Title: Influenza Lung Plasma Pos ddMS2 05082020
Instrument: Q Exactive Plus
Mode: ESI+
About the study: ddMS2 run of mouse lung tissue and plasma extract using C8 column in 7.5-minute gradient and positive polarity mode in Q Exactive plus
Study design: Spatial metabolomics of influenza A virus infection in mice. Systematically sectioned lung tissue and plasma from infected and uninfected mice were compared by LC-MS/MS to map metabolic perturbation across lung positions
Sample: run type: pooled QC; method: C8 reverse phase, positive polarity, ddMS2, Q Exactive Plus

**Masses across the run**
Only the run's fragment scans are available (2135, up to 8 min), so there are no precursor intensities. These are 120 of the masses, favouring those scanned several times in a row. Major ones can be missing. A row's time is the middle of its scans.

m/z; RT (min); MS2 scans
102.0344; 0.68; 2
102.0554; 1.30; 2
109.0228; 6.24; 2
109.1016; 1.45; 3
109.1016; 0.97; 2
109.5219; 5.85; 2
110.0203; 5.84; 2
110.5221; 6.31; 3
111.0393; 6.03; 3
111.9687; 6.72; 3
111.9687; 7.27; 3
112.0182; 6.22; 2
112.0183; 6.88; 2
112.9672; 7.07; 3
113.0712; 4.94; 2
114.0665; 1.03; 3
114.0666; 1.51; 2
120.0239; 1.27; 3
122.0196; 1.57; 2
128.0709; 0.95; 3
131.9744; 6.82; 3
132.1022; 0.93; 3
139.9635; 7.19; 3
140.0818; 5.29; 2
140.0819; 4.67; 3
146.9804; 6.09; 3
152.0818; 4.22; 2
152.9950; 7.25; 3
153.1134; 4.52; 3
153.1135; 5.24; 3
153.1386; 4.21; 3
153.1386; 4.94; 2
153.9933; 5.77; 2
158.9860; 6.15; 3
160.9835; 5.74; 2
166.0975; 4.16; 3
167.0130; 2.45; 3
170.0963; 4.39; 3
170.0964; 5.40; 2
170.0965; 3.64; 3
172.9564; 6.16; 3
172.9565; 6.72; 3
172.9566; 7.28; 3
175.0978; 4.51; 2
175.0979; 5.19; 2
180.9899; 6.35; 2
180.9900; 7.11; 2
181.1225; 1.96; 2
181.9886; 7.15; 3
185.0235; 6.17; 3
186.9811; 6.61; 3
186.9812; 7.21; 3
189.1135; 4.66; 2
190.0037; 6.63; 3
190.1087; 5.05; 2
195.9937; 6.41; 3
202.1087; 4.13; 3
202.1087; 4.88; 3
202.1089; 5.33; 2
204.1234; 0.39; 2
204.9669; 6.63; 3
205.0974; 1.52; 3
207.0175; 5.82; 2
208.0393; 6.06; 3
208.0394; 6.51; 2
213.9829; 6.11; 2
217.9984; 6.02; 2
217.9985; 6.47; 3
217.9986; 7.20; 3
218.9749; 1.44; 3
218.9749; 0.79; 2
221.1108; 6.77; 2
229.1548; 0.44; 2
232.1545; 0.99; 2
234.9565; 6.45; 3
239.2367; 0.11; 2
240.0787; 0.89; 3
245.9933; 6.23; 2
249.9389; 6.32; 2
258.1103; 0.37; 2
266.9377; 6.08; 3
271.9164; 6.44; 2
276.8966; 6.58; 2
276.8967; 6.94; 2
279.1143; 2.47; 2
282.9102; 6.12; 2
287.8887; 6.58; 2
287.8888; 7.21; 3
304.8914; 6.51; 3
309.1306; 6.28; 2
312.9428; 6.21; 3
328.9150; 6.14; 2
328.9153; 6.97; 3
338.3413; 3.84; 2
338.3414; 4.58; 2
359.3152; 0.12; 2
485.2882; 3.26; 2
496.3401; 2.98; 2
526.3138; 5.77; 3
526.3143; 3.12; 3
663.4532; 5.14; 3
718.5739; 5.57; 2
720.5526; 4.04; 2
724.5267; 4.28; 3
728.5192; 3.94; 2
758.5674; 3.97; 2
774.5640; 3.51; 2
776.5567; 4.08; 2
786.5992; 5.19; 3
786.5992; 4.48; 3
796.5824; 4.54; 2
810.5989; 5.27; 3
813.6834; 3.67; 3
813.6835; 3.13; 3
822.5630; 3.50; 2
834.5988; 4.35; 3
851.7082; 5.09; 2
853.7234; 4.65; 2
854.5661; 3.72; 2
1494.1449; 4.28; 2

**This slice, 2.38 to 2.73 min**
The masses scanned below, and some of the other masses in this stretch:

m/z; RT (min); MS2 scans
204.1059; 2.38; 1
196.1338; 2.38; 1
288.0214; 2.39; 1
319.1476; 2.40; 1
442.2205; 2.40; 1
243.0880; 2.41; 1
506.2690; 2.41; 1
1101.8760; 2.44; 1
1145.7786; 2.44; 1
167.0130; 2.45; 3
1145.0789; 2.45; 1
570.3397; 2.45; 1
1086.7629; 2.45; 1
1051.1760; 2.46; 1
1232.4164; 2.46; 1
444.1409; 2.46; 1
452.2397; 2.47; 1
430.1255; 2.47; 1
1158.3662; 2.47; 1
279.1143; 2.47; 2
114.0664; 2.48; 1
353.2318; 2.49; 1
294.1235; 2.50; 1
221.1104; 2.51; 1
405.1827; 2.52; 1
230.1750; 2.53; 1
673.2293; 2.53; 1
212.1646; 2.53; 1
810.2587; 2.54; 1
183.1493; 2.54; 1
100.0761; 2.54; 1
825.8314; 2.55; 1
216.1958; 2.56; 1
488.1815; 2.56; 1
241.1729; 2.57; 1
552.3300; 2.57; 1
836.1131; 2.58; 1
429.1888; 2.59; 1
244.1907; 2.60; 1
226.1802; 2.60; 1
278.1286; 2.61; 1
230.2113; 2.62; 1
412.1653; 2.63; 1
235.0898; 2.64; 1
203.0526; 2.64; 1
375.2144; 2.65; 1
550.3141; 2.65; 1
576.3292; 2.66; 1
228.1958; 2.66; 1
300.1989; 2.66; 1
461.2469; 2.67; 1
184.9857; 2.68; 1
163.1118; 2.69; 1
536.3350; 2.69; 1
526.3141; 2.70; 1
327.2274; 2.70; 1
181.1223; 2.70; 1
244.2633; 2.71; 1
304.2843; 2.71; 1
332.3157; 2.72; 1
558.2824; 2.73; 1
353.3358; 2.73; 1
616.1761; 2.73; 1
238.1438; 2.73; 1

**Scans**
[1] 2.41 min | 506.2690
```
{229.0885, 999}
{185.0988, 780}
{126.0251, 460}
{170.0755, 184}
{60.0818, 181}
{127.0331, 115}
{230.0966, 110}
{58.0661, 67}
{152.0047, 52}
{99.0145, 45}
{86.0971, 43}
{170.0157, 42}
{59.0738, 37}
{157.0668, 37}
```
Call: Fragments with one fitting formula: 60.0818 C3H10N+, 58.0661 C3H8N+. Formula candidates: C26H40N3O5S+, score 0.08.

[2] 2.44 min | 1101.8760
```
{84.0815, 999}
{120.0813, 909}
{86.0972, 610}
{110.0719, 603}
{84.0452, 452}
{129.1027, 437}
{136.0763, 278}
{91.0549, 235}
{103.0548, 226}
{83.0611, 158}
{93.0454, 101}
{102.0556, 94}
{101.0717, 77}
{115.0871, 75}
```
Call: Fragments with one fitting formula: 136.0763 C8H10NO+, 129.1027 C6H13N2O+, 120.0813 C8H10N+, 115.0871 C5H11N2O+, 110.0719 C5H8N3+, 103.0548 C8H7+, 102.0556 C4H8NO2+, 101.0717 C4H9N2O+, 93.0454 C5H5N2+, 91.0549 C7H7+, 86.0972 C5H12N+, 84.0815 C5H10N+, 84.0452 C4H6NO+, 83.0611 C4H7N2+.

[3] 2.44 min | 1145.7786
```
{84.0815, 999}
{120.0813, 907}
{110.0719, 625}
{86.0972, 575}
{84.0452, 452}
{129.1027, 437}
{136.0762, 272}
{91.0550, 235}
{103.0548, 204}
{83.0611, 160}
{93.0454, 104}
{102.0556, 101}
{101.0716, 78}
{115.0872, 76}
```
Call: Fragments with one fitting formula: 136.0762 C8H10NO+, 129.1027 C6H13N2O+, 120.0813 C8H10N+, 115.0872 C5H11N2O+, 110.0719 C5H8N3+, 103.0548 C8H7+, 102.0556 C4H8NO2+, 101.0716 C4H9N2O+, 93.0454 C5H5N2+, 91.0550 C7H7+, 86.0972 C5H12N+, 84.0815 C5H10N+, 84.0452 C4H6NO+, 83.0611 C4H7N2+.

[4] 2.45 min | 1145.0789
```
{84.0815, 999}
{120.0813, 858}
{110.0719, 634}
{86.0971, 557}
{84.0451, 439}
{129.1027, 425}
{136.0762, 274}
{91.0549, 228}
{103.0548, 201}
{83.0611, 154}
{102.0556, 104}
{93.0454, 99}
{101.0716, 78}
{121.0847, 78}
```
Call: Fragments with one fitting formula: 120.0813 C8H10N+, 110.0719 C5H8N3+, 103.0548 C8H7+, 102.0556 C4H8NO2+, 101.0716 C4H9N2O+, 93.0454 C5H5N2+, 91.0549 C7H7+, 86.0971 C5H12N+, 84.0815 C5H10N+, 84.0451 C4H6NO+, 83.0611 C4H7N2+.

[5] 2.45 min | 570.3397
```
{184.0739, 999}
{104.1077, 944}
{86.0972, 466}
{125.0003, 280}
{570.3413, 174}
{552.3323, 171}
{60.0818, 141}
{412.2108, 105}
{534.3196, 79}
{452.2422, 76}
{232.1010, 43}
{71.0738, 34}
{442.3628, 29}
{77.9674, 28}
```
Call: Tentatively the lipid LPC 18:1;O3 (C26H52NO10P, [M+H]+). Estimated probability 0.94.
Peak assignments:
  m/z 60.0818 C3H10N+
  m/z 86.0972 C5H12N+
  m/z 104.1077 C5H14NO+
  m/z 125.0003 C2H6O4P+
  m/z 184.0739 C5H15NO4P+
  m/z 412.2108 C17H35NO8P+
  m/z 452.2422 C20H39NO8P+
  m/z 552.3323 C26H51NO9P+ loss of H2O
  m/z 570.3413 C26H53NO10P+ (precursor)

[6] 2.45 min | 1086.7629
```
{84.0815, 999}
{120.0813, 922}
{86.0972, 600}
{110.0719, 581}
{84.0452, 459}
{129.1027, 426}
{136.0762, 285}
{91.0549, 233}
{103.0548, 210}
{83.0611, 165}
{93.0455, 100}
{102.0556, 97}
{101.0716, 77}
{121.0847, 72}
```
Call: Fragments with one fitting formula: 136.0762 C8H10NO+, 120.0813 C8H10N+, 110.0719 C5H8N3+, 103.0548 C8H7+, 102.0556 C4H8NO2+, 101.0716 C4H9N2O+, 93.0455 C5H5N2+, 91.0549 C7H7+, 86.0972 C5H12N+, 84.0815 C5H10N+, 84.0452 C4H6NO+, 83.0611 C4H7N2+.

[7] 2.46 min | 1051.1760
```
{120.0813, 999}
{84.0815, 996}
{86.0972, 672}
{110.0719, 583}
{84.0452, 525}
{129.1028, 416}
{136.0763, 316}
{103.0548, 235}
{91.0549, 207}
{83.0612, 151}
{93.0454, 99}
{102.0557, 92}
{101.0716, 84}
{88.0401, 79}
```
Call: Fragments with one fitting formula: 136.0763 C8H10NO+, 129.1028 C6H13N2O+, 120.0813 C8H10N+, 110.0719 C5H8N3+, 103.0548 C8H7+, 102.0557 C4H8NO2+, 101.0716 C4H9N2O+, 93.0454 C5H5N2+, 91.0549 C7H7+, 88.0401 C3H6NO2+, 86.0972 C5H12N+, 84.0815 C5H10N+, 84.0452 C4H6NO+, 83.0612 C4H7N2+.

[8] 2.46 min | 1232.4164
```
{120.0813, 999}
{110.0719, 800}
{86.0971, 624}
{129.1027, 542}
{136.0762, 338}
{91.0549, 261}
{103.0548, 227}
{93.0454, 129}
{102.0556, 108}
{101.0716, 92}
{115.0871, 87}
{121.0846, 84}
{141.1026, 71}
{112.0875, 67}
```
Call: Fragments with one fitting formula: 120.0813 C8H10N+, 115.0871 C5H11N2O+, 112.0875 C5H10N3+, 110.0719 C5H8N3+, 103.0548 C8H7+, 102.0556 C4H8NO2+, 101.0716 C4H9N2O+, 93.0454 C5H5N2+, 91.0549 C7H7+, 86.0971 C5H12N+.

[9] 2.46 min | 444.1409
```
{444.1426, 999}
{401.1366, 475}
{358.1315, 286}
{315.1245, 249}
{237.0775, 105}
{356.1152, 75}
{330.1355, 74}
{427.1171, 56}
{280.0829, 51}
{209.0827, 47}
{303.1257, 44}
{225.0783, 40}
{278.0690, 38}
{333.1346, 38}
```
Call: Reads as metal adduct ion. Estimated probability 0.58.

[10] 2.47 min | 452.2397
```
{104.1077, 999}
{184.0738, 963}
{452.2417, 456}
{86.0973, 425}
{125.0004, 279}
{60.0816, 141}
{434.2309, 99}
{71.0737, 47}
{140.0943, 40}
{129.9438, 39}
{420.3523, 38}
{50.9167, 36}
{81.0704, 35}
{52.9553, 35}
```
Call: Likely formula C20H38NO8P ([M+H]+, ion C20H39NO8P+). Estimated probability 0.85. Class: Glycerophospholipids.
Peak assignments:
  m/z 60.0816 C3H10N+
  m/z 86.0973 C5H12N+
  m/z 104.1077 C5H14NO+
  m/z 125.0004 C2H6O4P+
  m/z 184.0738 C5H15NO4P+
  m/z 434.2309 C20H37NO7P+ loss of H2O
  m/z 452.2417 C20H39NO8P+ (precursor)

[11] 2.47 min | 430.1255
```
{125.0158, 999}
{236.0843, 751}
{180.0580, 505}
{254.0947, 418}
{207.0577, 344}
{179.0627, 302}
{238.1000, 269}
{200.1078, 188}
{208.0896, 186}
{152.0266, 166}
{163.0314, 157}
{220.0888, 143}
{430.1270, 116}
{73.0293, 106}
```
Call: Likely formula C19H24ClNO8 ([M+H]+, ion C19H25ClNO8+). Estimated probability 0.80.
Peak assignments:
  m/z 73.0293 C3H5O2+
  m/z 125.0158 C7H6Cl+
  m/z 152.0266 C8H7ClN+
  m/z 163.0314 C10H8Cl+
  m/z 179.0627 C11H12Cl+
  m/z 180.0580 C10H11ClN+
  m/z 200.1078 C13H14NO+
  m/z 207.0577 C12H12ClO+
  m/z 208.0896 C12H15ClN+
  m/z 220.0888 C16H12O+•
  m/z 236.0843 C13H15ClNO+
  m/z 238.1000 C13H17ClNO+
  m/z 254.0947 C13H17ClNO2+
  m/z 430.1270 C19H25ClNO8+ (precursor)
Ranked candidates for C19H24ClNO8 [M+H]+:
  CN(OC1OC(C(=O)O)C(O)C(O)C1O)C1(c2ccccc2Cl)CCCCC1=O (in silico), p=15%
  not listed, p=85%

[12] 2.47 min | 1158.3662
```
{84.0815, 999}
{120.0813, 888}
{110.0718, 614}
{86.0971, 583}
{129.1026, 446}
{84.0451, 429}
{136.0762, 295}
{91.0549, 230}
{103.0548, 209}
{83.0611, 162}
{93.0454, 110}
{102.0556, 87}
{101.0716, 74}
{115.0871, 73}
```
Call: Fragments with one fitting formula: 120.0813 C8H10N+, 115.0871 C5H11N2O+, 110.0718 C5H8N3+, 103.0548 C8H7+, 102.0556 C4H8NO2+, 101.0716 C4H9N2O+, 93.0454 C5H5N2+, 91.0549 C7H7+, 86.0971 C5H12N+, 84.0815 C5H10N+, 84.0451 C4H6NO+, 83.0611 C4H7N2+.

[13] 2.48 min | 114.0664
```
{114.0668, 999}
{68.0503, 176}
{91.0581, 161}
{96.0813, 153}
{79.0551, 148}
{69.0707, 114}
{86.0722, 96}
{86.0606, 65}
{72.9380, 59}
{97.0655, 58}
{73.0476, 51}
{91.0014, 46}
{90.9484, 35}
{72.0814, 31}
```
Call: Ion formula C4H8N3O+; adduct and structure open. This scan alone may not settle the call.

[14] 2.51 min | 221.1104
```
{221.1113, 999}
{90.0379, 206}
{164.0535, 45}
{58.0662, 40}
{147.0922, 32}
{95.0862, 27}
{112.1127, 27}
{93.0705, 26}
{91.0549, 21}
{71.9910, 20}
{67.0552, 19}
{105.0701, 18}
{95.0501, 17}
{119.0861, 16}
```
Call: [M+H]+ of C12H16N2S; best candidate, uncertain: Xylazine, Cc1cccc(C)c1NC1=NCCCS1. Estimated probability 0.65.
Peak assignments:
  m/z 58.0662 C3H8N+
  m/z 67.0552 C5H7+
  m/z 71.9910 C2H2NS+
  m/z 90.0379 C3H8NS+
  m/z 91.0549 C7H7+
  m/z 93.0705 C7H9+
  m/z 95.0862 C7H11+
  m/z 105.0701 C8H9+
  m/z 112.1127 C7H14N+
  m/z 119.0861 C9H11+
  m/z 147.0922 C9H11N2+ loss of C3H6S
  m/z 164.0535 C9H10NS+ loss of C3H7N
  m/z 221.1113 C12H17N2S+ (precursor)
Ranked candidates for C12H16N2S [M+H]+:
  Xylazine, Cc1cccc(C)c1NC1=NCCCS1, p=65%
  N-(3,5-dimethylphenyl)-5,6-dihydro-4H-1,3-thiazin-2-amine, Cc1cc(C)cc(NC2=NCCCS2)c1, p=3%
  not listed, p=32%

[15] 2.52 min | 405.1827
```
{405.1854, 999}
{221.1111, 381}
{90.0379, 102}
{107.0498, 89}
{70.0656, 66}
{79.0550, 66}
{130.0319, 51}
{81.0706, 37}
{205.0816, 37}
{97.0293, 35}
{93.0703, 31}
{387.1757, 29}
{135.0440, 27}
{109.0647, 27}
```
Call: Fragments with one fitting formula: 107.0498 C7H7O+, 97.0293 C5H5O2+, 93.0703 C7H9+, 81.0706 C6H9+, 79.0550 C6H7+, 70.0656 C4H8N+.

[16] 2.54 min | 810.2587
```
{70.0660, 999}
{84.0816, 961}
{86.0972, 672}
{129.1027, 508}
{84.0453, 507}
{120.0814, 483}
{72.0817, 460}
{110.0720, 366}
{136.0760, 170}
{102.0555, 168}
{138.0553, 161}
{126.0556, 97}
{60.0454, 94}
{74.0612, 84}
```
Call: Fragments with one fitting formula: 129.1027 C6H13N2O+, 126.0556 C6H8NO2+, 120.0814 C8H10N+, 110.0720 C5H8N3+, 102.0555 C4H8NO2+, 86.0972 C5H12N+, 84.0816 C5H10N+, 84.0453 C4H6NO+, 72.0817 C4H10N+, 70.0660 C4H8N+, 60.0454 C2H6NO+.

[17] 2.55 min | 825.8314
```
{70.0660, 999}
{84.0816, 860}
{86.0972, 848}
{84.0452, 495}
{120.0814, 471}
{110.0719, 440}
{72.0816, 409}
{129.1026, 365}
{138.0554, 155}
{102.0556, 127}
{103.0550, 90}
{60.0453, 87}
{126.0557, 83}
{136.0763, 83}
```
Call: Fragments with one fitting formula: 136.0763 C8H10NO+, 126.0557 C6H8NO2+, 120.0814 C8H10N+, 110.0719 C5H8N3+, 103.0550 C8H7+, 102.0556 C4H8NO2+, 86.0972 C5H12N+, 84.0816 C5H10N+, 84.0452 C4H6NO+, 72.0816 C4H10N+, 70.0660 C4H8N+, 60.0453 C2H6NO+.

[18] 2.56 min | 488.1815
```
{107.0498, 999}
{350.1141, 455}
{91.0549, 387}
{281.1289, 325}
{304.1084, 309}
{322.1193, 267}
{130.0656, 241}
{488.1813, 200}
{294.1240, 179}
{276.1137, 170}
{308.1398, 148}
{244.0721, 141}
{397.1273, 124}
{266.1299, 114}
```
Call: Likely formula C27H25N3O6 ([M+H]+, ion C27H26N3O6+). Estimated probability 0.72.
Peak assignments:
  m/z 91.0549 C7H7+
  m/z 107.0498 C7H7O+
  m/z 130.0656 C9H8N+
  m/z 244.0721 C12H10N3O3+
  m/z 266.1299 C16H16N3O+
  m/z 276.1137 C17H14N3O+
  m/z 281.1289 C17H17N2O2+
  m/z 294.1240 C14H18N2O5+•
  m/z 304.1084 C15H16N2O5+•
  m/z 308.1398 C18H18N3O2+
  m/z 322.1193 C18H16N3O3+
  m/z 350.1141 C19H16N3O4+
  m/z 488.1813 C27H26N3O6+ (precursor)

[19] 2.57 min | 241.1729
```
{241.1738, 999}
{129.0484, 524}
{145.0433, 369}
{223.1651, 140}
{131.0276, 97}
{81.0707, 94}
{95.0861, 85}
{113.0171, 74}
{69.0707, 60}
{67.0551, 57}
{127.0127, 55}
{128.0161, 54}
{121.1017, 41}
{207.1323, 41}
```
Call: Fragments with one fitting formula: 121.1017 C9H13+, 95.0861 C7H11+, 81.0707 C6H9+, 69.0707 C5H9+, 67.0551 C5H7+.

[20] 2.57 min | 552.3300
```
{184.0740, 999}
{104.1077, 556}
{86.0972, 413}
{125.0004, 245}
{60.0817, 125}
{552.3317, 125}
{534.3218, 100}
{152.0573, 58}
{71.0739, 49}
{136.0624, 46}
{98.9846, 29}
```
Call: Tentatively the lipid LPC 18:2;O2 (C26H50NO9P, [M+H]+). Estimated probability 0.90.
Peak assignments:
  m/z 60.0817 C3H10N+
  m/z 86.0972 C5H12N+
  m/z 104.1077 C5H14NO+
  m/z 125.0004 C2H6O4P+
  m/z 184.0740 C5H15NO4P+
  m/z 534.3218 C26H49NO8P+ loss of H2O
  m/z 552.3317 C26H51NO9P+ (precursor)

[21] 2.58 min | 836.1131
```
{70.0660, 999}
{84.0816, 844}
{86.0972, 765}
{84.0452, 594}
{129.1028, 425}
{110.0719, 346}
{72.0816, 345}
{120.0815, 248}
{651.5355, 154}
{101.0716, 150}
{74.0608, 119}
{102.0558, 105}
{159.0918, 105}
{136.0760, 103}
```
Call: Fragments with one fitting formula: 129.1028 C6H13N2O+, 120.0815 C8H10N+, 110.0719 C5H8N3+, 102.0558 C4H8NO2+, 101.0716 C4H9N2O+, 86.0972 C5H12N+, 84.0816 C5H10N+, 84.0452 C4H6NO+, 74.0608 C3H8NO+, 72.0816 C4H10N+, 70.0660 C4H8N+.

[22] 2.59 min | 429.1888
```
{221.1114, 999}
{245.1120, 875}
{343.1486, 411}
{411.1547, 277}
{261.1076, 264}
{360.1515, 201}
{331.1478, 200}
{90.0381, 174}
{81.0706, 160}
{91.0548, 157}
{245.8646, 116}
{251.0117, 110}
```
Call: Fragments with one fitting formula: 91.0548 C7H7+, 81.0706 C6H9+.

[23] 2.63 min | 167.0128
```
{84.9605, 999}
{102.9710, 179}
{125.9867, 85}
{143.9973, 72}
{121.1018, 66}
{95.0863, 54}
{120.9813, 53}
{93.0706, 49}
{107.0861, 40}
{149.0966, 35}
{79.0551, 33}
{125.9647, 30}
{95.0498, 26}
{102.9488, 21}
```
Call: Reads as inorganic or metal-containing ion. Estimated probability 0.80.

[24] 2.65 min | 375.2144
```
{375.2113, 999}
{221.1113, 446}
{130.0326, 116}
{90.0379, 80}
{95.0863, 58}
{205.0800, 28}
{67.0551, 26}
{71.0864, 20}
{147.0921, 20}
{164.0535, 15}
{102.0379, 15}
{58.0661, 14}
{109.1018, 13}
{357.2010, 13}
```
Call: Fragments with one fitting formula: 95.0863 C7H11+, 67.0551 C5H7+.

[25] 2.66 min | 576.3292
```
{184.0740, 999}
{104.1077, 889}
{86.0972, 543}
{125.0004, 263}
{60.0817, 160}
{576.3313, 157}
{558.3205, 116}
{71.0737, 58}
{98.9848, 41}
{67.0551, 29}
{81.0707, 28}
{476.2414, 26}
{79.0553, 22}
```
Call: Likely formula C28H50NO9P ([M+H]+, ion C28H51NO9P+). Estimated probability 0.98. Class: Glycerophospholipids.
Peak assignments:
  m/z 60.0817 C3H10N+
  m/z 86.0972 C5H12N+
  m/z 98.9848 H4O4P+
  m/z 104.1077 C5H14NO+
  m/z 125.0004 C2H6O4P+
  m/z 184.0740 C5H15NO4P+
  m/z 558.3205 C28H49NO8P+ loss of H2O
  m/z 576.3313 C28H51NO9P+ (precursor)

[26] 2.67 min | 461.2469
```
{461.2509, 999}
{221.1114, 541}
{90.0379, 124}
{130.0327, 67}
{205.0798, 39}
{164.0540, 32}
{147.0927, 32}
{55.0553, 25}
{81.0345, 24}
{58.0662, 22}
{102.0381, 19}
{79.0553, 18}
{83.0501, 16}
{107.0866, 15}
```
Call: Formula candidates: C25H37N2O4S+, score 0.62. If right, neutral C25H36N2O4S, [M+H]+. If C25H37N2O4S+: assigned ions: 221.1114 C12H17N2S+, 205.0798 C11H13N2S+, 164.0540 C9H10NS+, 147.0927 C9H11N2+, 130.0327 C5H8NOS+, 90.0379 C3H8NS+, 81.0345 C5H5O+, 58.0662 C3H8N+, 55.0553 C4H7+.

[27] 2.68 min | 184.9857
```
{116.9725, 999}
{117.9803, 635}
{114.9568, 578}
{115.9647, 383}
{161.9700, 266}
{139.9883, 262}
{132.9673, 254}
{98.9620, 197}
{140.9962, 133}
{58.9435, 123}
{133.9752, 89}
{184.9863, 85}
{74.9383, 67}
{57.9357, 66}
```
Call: Reads as inorganic or metal-containing ion. Estimated probability 0.80.

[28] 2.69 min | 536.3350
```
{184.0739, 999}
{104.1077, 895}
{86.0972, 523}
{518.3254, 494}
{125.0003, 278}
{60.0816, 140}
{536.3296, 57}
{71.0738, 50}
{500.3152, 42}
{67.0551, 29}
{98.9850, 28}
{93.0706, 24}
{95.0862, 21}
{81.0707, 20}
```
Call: Tentatively the lipid LPC 18:2;O (C26H50NO8P, [M+H]+). Estimated probability 0.94.
Peak assignments:
  m/z 60.0816 C3H10N+
  m/z 86.0972 C5H12N+
  m/z 104.1077 C5H14NO+
  m/z 125.0003 C2H6O4P+
  m/z 184.0739 C5H15NO4P+
  m/z 500.3152 C26H47NO6P+ loss of 2 H2O
  m/z 518.3254 C26H49NO7P+ loss of H2O

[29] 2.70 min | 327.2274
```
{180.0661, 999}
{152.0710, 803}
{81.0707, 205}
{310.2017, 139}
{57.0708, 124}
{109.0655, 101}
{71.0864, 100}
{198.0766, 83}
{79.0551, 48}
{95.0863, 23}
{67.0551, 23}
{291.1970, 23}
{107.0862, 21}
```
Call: Likely formula C17H27NO4 ([M+NH4]+, ion C17H31N2O4+). Estimated probability 0.84.
Peak assignments:
  m/z 57.0708 C4H9+
  m/z 71.0864 C5H11+
  m/z 79.0551 C6H7+
  m/z 81.0707 C6H9+
  m/z 109.0655 C7H9O+
  m/z 152.0710 C8H10NO2+
  m/z 198.0766 C9H12NO4+
  m/z 310.2017 C17H28NO4+ loss of NH3

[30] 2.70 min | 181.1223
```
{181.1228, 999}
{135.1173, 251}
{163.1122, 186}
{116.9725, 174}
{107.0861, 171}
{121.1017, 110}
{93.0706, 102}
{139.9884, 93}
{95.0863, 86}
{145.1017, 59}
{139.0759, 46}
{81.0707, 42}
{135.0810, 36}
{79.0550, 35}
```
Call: Likely Dihydroactinidiolide, CC1(C)CCCC2(C)OC(=O)C=C12 (C11H16O2, [M+H]+). Estimated probability 0.88.
Peak assignments:
  m/z 79.0550 C6H7+
  m/z 81.0707 C6H9+
  m/z 93.0706 C7H9+ loss of C4H8O2
  m/z 95.0863 C7H11+ loss of C4H6O2
  m/z 107.0861 C8H11+ loss of C3H6O2
  m/z 121.1017 C9H13+ loss of C2H4O2
  m/z 135.0810 C9H11O+ loss of C2H6O
  m/z 135.1173 C10H15+ loss of CH2O2
  m/z 139.0759 C8H11O2+ loss of C3H6
  m/z 145.1017 C11H13+ loss of 2 H2O
  m/z 163.1122 C11H15O+ loss of H2O
  m/z 181.1228 C11H17O2+ (precursor)
Ranked candidates for C11H16O2 [M+H]+:
  Dihydroactinidiolide, CC1(C)CCCC2(C)OC(=O)C=C12, p=88%
  not listed, p=12%

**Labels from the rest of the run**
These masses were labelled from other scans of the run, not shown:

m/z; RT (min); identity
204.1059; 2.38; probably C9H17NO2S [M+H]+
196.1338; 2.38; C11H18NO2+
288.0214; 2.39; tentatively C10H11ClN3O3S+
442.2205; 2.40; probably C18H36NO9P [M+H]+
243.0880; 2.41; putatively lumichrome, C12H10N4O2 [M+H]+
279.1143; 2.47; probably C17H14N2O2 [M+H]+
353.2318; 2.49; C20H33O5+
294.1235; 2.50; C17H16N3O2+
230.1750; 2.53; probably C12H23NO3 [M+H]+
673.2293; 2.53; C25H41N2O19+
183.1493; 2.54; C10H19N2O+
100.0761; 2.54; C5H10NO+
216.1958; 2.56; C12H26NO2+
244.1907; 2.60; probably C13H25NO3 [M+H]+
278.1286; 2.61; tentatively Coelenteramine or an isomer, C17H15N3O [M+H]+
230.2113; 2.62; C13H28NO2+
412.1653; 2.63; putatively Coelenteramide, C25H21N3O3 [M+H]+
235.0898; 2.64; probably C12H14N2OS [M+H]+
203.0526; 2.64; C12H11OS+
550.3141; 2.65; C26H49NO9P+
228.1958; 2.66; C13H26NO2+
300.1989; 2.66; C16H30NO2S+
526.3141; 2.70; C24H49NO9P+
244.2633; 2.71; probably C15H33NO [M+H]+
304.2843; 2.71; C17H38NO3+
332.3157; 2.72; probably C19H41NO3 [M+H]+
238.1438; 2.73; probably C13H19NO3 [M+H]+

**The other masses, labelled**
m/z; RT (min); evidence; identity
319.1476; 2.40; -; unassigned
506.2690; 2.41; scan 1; unassigned
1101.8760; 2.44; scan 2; unassigned
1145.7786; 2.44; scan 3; unassigned
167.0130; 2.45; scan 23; probably an inorganic or metal-containing ion
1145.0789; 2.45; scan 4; unassigned
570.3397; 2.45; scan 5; tentatively LPC 18:1;O3, C26H52NO10P [M+H]+
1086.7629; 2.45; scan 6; unassigned
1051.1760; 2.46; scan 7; unassigned
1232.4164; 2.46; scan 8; unassigned
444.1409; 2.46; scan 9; probably a metal adduct ion
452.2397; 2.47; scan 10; probably C20H38NO8P [M+H]+
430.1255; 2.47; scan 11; probably C19H24ClNO8 [M+H]+
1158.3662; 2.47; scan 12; unassigned
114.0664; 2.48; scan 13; probably C4H8N3O+
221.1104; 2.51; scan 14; tentatively Xylazine, C12H16N2S [M+H]+
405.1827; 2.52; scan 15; unassigned
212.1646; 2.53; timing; probably [M+H-H2O]+ of the molecule that gives 230.1750 (C12H23NO3)
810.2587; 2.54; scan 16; unassigned
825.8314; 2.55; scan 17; unassigned
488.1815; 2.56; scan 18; probably C27H25N3O6 [M+H]+
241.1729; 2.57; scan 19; unassigned
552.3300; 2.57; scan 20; tentatively LPC 18:2;O2, C26H50NO9P [M+H]+
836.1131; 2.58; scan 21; unassigned
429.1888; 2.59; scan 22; unassigned
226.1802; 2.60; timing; probably [M+H-H2O]+ of the molecule that gives 244.1907 (C13H25NO3)
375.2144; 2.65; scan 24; unassigned
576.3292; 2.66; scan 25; probably C28H50NO9P [M+H]+
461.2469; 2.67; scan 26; unassigned
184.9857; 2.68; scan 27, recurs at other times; probably an inorganic or metal-containing ion (perhaps background, or a peak's tail)
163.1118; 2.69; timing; probably [M+H-H2O]+ of the molecule that gives 181.1223 (likely Dihydroactinidiolide)
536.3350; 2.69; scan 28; tentatively LPC 18:2;O, C26H50NO8P [M+H]+
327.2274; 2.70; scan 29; probably C17H27NO4 [M+NH4]+
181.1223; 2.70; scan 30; likely Dihydroactinidiolide, C11H16O2 [M+H]+
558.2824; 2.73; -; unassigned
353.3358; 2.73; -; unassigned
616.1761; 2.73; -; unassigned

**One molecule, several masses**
- At 2.53 min, 2 masses probably come from one molecule, C12H23NO3: 230.1750 [M+H]+ and 212.1646 [M+H-H2O]+.
- At 2.60 min, 2 masses probably come from one molecule, C13H25NO3: 244.1907 [M+H]+ and 226.1802 [M+H-H2O]+.
- At 2.70 min, 2 masses probably come from one molecule, likely Dihydroactinidiolide (C11H16O2): 181.1223 [M+H]+ and 163.1118 [M+H-H2O]+.